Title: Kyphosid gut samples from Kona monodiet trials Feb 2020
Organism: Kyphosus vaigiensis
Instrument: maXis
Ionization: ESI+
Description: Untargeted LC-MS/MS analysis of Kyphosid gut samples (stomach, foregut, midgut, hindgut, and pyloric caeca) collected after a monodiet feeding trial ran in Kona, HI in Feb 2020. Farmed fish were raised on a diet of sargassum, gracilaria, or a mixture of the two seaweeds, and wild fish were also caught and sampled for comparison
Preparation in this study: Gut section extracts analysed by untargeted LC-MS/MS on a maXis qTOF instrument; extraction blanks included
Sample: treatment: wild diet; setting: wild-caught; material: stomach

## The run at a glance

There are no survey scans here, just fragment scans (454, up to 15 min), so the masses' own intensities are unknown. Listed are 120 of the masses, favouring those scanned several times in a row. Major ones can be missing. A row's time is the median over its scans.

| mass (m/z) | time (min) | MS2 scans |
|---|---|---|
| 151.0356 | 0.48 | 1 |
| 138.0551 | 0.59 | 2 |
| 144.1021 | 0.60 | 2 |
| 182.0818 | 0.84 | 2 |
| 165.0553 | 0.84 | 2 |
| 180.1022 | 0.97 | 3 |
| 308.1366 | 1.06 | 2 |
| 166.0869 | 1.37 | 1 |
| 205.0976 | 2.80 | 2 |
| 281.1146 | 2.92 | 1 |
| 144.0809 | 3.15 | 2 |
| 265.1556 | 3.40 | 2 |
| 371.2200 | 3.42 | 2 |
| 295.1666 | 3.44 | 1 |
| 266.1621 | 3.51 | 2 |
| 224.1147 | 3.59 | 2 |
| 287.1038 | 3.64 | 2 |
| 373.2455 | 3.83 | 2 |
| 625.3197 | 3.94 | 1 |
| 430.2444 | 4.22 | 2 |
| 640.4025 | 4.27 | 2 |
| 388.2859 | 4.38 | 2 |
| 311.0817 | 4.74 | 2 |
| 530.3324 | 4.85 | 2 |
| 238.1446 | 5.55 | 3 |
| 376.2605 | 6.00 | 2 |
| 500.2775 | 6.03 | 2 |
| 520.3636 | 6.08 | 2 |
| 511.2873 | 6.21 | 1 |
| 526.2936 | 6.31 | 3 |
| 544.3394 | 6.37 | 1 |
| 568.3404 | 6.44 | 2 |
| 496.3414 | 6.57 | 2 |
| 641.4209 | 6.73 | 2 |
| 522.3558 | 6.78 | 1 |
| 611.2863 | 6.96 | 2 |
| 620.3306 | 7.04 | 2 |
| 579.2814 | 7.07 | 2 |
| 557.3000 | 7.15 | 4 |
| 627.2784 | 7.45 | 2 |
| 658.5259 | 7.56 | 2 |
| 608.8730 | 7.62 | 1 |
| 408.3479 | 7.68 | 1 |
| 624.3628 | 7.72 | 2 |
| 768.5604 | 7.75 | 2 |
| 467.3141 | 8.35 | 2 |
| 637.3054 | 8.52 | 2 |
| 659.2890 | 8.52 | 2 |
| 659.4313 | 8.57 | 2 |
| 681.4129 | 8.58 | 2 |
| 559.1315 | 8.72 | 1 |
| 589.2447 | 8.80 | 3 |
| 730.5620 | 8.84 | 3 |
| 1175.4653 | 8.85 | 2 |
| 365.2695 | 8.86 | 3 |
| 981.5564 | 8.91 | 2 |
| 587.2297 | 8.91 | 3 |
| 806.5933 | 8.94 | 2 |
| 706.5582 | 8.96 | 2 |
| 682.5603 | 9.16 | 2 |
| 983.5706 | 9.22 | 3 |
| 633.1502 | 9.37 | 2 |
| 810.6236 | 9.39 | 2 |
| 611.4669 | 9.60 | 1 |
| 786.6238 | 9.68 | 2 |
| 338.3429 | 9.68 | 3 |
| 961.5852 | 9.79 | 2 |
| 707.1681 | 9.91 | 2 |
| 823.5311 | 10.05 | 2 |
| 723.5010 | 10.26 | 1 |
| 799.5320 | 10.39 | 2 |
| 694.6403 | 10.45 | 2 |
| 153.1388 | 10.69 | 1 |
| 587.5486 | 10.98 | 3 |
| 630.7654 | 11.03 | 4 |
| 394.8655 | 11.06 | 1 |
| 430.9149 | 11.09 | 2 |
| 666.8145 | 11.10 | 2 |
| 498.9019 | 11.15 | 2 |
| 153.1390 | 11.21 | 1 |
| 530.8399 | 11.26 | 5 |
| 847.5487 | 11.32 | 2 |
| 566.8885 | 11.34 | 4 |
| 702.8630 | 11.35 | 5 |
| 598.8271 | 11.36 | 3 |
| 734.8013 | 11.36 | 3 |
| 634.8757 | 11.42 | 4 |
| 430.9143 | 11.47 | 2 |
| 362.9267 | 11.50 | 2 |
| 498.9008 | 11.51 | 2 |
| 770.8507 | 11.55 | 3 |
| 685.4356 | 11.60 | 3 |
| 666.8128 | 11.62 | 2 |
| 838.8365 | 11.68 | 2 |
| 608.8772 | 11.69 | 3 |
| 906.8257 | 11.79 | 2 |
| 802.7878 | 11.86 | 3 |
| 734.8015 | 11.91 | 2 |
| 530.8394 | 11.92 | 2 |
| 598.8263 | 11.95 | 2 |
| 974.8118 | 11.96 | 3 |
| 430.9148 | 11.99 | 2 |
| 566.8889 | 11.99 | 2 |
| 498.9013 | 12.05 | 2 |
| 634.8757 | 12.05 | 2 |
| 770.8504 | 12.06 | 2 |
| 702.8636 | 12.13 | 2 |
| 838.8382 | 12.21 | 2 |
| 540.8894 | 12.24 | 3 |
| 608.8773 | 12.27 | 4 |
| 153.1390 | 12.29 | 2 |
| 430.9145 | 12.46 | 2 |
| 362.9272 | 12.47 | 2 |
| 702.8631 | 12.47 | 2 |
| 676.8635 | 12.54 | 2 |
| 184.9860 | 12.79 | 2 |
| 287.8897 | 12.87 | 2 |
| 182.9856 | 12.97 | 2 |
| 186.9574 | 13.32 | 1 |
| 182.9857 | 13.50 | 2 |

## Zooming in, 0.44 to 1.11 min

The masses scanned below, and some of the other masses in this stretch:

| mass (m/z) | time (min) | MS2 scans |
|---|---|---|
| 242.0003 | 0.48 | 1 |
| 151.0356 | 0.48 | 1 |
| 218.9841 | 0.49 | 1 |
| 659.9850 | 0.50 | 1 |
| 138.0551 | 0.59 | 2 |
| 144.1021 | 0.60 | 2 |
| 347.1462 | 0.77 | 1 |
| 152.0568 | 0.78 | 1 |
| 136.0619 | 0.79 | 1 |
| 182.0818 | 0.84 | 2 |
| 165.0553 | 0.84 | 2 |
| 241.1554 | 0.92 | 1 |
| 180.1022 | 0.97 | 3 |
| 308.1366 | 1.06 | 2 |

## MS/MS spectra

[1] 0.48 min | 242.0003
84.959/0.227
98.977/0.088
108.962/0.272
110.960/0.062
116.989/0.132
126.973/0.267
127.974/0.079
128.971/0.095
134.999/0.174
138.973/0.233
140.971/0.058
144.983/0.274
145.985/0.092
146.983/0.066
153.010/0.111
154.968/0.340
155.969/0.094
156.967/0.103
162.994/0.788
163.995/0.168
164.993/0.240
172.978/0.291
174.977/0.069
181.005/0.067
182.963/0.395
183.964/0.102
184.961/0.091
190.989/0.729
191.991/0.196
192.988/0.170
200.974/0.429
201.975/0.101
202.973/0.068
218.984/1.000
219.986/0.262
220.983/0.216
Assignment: Likely inorganic or metal-containing ion. (p = 0.80)

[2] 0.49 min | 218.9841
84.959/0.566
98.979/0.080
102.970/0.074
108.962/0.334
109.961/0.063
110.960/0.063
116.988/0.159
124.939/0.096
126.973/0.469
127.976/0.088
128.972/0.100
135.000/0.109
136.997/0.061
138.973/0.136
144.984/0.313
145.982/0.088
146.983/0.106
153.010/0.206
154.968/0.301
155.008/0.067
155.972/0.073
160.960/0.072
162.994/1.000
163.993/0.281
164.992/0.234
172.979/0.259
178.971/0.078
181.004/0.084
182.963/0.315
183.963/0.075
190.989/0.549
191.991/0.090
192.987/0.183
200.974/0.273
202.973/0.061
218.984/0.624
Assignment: Likely inorganic or metal-containing ion. (p = 0.80)

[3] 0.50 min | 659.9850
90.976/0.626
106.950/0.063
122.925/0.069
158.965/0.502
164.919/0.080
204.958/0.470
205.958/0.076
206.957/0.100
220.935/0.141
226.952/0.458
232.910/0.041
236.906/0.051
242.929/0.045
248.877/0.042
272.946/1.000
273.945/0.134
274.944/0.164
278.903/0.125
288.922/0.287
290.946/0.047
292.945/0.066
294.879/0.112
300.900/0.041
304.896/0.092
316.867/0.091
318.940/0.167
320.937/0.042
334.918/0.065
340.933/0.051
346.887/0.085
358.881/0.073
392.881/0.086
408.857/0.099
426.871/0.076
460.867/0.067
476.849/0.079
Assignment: Likely inorganic or metal-containing ion. (p = 0.80)

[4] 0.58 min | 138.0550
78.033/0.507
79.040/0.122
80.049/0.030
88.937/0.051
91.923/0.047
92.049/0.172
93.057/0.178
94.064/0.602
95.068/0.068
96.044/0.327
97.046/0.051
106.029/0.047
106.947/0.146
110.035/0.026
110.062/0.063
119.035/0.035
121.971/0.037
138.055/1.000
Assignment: Ion formula C7H8NO2+; adduct and structure open. (p = 1.00). Likely class: Pyridines and derivatives.
Peak formulas, by exact mass:
138.055 precursor
106.029 C6H4NO+ (loss of CH4O)
96.044 C5H6NO+ (loss of C2H2O)
94.064 C6H8N+ (loss of CO2)
92.049 C6H6N+ (loss of CH2O2)
80.049 C5H6N+ (loss of C2H2O2)
78.033 C5H4N+ (loss of C2H4O2)

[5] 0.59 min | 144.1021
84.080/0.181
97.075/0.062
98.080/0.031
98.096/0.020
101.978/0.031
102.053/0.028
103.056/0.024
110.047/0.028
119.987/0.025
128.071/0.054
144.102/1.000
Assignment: Ion formula probably C7H14NO2+. (p = 0.53).
Peak formulas, by exact mass:
144.102 precursor
128.071 C6H10NO2+ (loss of CH4)
98.096 C6H12N+ (loss of CH2O2)
84.080 C5H10N+ (loss of C2H4O2)

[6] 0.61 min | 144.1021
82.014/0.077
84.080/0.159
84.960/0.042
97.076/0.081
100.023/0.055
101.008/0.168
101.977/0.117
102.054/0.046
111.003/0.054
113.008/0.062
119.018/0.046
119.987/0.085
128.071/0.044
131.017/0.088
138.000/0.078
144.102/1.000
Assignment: Ion formula probably C7H14NO2+.

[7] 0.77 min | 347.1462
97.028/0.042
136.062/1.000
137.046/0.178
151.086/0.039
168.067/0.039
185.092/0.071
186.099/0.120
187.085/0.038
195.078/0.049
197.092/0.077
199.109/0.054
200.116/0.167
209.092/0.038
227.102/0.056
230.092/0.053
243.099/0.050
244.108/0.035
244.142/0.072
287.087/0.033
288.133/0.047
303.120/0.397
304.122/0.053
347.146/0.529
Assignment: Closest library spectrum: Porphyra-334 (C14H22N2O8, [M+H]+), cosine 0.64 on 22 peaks; too weak to name it. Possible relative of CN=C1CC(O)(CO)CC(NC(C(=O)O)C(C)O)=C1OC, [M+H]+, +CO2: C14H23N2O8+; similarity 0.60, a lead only.

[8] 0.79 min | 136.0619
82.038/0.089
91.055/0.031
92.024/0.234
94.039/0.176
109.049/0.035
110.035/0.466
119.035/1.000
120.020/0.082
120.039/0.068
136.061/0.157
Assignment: Ion formula C5H6N5+; adduct and structure open. A better scan would help confirm this. (p = 0.92).
Peak formulas, by exact mass:
136.061 precursor
119.035 C5H3N4+ (loss of NH3)
94.039 C4H4N3+ (loss of CH2N2)
92.024 C4H2N3+ (loss of CH4N2)

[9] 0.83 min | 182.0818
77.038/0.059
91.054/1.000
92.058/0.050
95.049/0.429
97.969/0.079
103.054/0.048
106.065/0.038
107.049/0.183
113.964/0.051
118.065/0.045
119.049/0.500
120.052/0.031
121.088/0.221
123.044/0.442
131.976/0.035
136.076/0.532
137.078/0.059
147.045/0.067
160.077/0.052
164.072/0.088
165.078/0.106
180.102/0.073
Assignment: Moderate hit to Tyrosine, NC(Cc1ccc(O)cc1)C(=O)O; C9H11NO3 as [M+H]+. The formula is firmer than the structure.
Peak formulas, by exact mass:
147.045 C9H7O2+ (loss of H2O + NH3)
136.076 C8H10NO+ (loss of CH2O2)
123.044 C7H7O2+ (loss of C2H5NO)
119.049 C8H7O+ (loss of CH5NO2)
107.049 C7H7O+ (loss of C2H5NO2)
95.049 C6H7O+ (loss of C3H5NO2)
91.054 C7H7+ (loss of C2H5NO3)
77.038 C6H5+

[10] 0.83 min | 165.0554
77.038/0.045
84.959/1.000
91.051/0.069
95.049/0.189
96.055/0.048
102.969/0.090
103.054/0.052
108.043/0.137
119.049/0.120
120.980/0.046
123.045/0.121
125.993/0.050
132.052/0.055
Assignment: Ion formula probably C9H9O3+. A better scan would help confirm this. Some main peaks are unassigned, so the spectrum may be mixed.

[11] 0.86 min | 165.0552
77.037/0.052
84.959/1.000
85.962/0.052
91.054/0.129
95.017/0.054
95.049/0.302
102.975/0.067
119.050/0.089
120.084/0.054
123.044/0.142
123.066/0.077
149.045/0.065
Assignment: Ion formula probably C9H9O3+. Some main peaks are unassigned, so the spectrum may be mixed.

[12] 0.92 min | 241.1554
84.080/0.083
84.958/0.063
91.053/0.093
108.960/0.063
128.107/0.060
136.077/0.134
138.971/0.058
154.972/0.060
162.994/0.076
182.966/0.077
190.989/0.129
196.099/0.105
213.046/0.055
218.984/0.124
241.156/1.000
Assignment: Ion formula C12H21N2O3+; adduct and structure open. A better scan would help confirm this.

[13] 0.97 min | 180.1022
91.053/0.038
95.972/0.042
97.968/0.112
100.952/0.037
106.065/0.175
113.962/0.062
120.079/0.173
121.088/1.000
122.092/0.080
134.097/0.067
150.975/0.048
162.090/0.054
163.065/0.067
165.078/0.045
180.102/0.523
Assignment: Ion C10H14NO2+, likely [M+H]+ of C10H13NO2; structure open. A better scan would help confirm this. (p = 0.82).
Peak formulas, by exact mass:
180.102 precursor
162.090 C10H12NO+ (loss of H2O)
134.097 C9H12N+ (loss of CH2O2)
106.065 C7H8N+ (loss of C3H6O2)

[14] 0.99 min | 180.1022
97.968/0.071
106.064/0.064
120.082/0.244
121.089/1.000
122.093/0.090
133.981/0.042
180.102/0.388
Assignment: Ion C10H14NO2+, likely [M+H]+ of C10H13NO2; structure open. (p = 0.85).
Peak formulas, by exact mass:
180.102 precursor
120.082 C8H10N+ (loss of C2H4O2)
106.064 C7H8N+ (loss of C3H6O2)

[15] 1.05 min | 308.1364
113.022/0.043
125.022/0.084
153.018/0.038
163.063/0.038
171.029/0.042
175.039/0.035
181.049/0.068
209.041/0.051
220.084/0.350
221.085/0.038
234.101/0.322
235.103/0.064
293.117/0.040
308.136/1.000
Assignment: Not annotated.

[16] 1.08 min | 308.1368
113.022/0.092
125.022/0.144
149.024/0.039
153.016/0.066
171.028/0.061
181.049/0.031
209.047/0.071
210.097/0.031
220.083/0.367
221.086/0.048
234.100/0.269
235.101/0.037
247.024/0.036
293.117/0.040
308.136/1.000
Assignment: Not annotated.

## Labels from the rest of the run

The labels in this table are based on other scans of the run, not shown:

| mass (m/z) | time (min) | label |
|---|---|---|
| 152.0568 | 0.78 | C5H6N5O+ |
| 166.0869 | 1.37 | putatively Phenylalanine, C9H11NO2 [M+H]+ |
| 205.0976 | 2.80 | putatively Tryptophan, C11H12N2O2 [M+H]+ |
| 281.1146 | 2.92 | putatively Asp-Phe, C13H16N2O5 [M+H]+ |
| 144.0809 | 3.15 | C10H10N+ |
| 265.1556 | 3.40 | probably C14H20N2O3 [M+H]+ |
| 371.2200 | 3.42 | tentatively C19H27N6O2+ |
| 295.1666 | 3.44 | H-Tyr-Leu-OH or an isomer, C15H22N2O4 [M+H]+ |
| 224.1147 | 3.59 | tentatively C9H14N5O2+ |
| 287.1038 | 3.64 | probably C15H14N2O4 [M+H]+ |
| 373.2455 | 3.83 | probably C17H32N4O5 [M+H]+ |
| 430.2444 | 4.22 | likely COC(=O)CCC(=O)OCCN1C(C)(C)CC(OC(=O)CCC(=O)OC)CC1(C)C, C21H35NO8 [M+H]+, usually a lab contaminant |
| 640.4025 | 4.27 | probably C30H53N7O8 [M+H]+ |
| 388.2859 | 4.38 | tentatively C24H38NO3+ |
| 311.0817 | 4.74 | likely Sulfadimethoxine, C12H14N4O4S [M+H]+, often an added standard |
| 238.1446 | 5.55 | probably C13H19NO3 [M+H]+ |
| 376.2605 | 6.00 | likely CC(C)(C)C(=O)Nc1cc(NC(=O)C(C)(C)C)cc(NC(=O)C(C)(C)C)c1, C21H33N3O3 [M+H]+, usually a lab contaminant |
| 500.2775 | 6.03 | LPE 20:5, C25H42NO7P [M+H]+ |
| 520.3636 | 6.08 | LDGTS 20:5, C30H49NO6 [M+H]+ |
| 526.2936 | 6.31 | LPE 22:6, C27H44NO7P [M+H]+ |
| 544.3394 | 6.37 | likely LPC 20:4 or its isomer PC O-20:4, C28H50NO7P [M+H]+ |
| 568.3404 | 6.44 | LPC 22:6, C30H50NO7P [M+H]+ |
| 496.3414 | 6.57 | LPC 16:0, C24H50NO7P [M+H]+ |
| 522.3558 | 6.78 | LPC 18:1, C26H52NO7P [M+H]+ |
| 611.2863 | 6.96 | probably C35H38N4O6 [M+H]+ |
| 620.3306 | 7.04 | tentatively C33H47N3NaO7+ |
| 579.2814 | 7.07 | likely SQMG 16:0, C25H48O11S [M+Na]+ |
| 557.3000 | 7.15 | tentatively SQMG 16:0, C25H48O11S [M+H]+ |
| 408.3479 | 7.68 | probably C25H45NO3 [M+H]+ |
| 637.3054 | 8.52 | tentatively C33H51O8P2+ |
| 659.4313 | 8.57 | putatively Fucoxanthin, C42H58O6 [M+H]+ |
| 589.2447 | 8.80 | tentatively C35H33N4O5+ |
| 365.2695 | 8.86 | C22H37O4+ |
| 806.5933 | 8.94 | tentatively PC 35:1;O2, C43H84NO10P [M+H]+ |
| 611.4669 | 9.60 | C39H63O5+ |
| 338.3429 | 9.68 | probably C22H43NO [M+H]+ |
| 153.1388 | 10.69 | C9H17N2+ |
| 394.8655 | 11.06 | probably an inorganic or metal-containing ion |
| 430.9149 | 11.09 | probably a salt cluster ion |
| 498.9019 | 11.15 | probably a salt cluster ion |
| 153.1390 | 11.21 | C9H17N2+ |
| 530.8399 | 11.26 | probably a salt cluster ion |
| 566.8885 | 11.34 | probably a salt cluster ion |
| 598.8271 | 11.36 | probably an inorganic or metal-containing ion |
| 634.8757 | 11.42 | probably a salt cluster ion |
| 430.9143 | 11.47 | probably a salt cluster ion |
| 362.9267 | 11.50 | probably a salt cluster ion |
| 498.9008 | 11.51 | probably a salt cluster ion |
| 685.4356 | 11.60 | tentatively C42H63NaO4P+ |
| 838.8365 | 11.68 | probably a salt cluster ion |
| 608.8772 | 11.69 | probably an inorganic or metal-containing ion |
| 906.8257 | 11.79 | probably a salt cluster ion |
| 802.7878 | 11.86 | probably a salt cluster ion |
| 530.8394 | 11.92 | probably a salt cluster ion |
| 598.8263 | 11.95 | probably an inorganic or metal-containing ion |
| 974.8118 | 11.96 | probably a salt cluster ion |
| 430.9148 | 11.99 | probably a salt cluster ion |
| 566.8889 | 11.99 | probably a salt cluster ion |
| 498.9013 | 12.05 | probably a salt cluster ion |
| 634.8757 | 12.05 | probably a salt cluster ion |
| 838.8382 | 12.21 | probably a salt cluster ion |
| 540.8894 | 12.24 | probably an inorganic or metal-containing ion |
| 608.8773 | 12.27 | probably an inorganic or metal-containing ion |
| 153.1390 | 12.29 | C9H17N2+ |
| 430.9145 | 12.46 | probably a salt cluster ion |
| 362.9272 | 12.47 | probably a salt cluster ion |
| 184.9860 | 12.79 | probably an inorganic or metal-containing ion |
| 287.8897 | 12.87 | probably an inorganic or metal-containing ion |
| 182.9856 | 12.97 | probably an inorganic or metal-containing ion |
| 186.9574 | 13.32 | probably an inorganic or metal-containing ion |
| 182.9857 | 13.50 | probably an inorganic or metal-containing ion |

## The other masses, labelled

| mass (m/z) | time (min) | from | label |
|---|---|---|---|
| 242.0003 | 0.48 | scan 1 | probably an inorganic or metal-containing ion |
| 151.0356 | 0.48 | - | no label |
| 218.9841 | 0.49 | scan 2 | probably an inorganic or metal-containing ion |
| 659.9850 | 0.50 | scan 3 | probably an inorganic or metal-containing ion |
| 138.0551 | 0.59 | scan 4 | C7H8NO2+ |
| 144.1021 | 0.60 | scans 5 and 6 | tentatively C7H14NO2+ |
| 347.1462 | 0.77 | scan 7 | no label |
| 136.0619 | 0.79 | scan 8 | probably C5H6N5+ |
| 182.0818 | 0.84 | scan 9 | tentatively Tyrosine or an isomer, C9H11NO3 [M+H]+ |
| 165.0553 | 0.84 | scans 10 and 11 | tentatively C9H9O3+ (the spectrum may be mixed) |
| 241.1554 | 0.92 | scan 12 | probably C12H21N2O3+ |
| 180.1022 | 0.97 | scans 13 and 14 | probably C10H13NO2 [M+H]+ |
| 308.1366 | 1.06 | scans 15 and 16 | no label |
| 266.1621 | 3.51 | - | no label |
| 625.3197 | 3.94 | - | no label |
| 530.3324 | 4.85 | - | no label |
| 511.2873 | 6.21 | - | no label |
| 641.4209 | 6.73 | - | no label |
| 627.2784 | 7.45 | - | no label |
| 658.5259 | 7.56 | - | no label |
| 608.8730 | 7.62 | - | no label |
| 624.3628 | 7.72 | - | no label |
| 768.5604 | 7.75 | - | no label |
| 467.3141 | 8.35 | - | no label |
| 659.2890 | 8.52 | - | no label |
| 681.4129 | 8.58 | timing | probably [M+Na]+ of the molecule that gives 659.4313 (putatively Fucoxanthin) |
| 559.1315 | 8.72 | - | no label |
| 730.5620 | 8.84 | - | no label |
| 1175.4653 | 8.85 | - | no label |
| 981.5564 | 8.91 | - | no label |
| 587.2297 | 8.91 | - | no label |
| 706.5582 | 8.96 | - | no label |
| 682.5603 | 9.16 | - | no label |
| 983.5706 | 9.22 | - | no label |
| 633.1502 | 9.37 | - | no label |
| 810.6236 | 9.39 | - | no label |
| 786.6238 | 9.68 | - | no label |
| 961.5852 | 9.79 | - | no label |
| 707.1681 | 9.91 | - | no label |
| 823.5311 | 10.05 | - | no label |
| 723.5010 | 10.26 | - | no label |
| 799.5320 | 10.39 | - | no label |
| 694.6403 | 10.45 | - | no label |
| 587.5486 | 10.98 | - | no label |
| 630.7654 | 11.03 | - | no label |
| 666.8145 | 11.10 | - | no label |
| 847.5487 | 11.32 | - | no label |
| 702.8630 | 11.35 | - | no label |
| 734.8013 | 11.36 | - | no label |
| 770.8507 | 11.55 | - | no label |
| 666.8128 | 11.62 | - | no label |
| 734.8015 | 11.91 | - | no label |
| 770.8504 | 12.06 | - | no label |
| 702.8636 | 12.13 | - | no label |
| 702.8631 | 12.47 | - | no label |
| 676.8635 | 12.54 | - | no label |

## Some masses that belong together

- At 8.57 min, 2 masses probably come from one molecule, putatively Fucoxanthin (C42H58O6): 659.4313 [M+H]+ and 681.4129 [M+Na]+.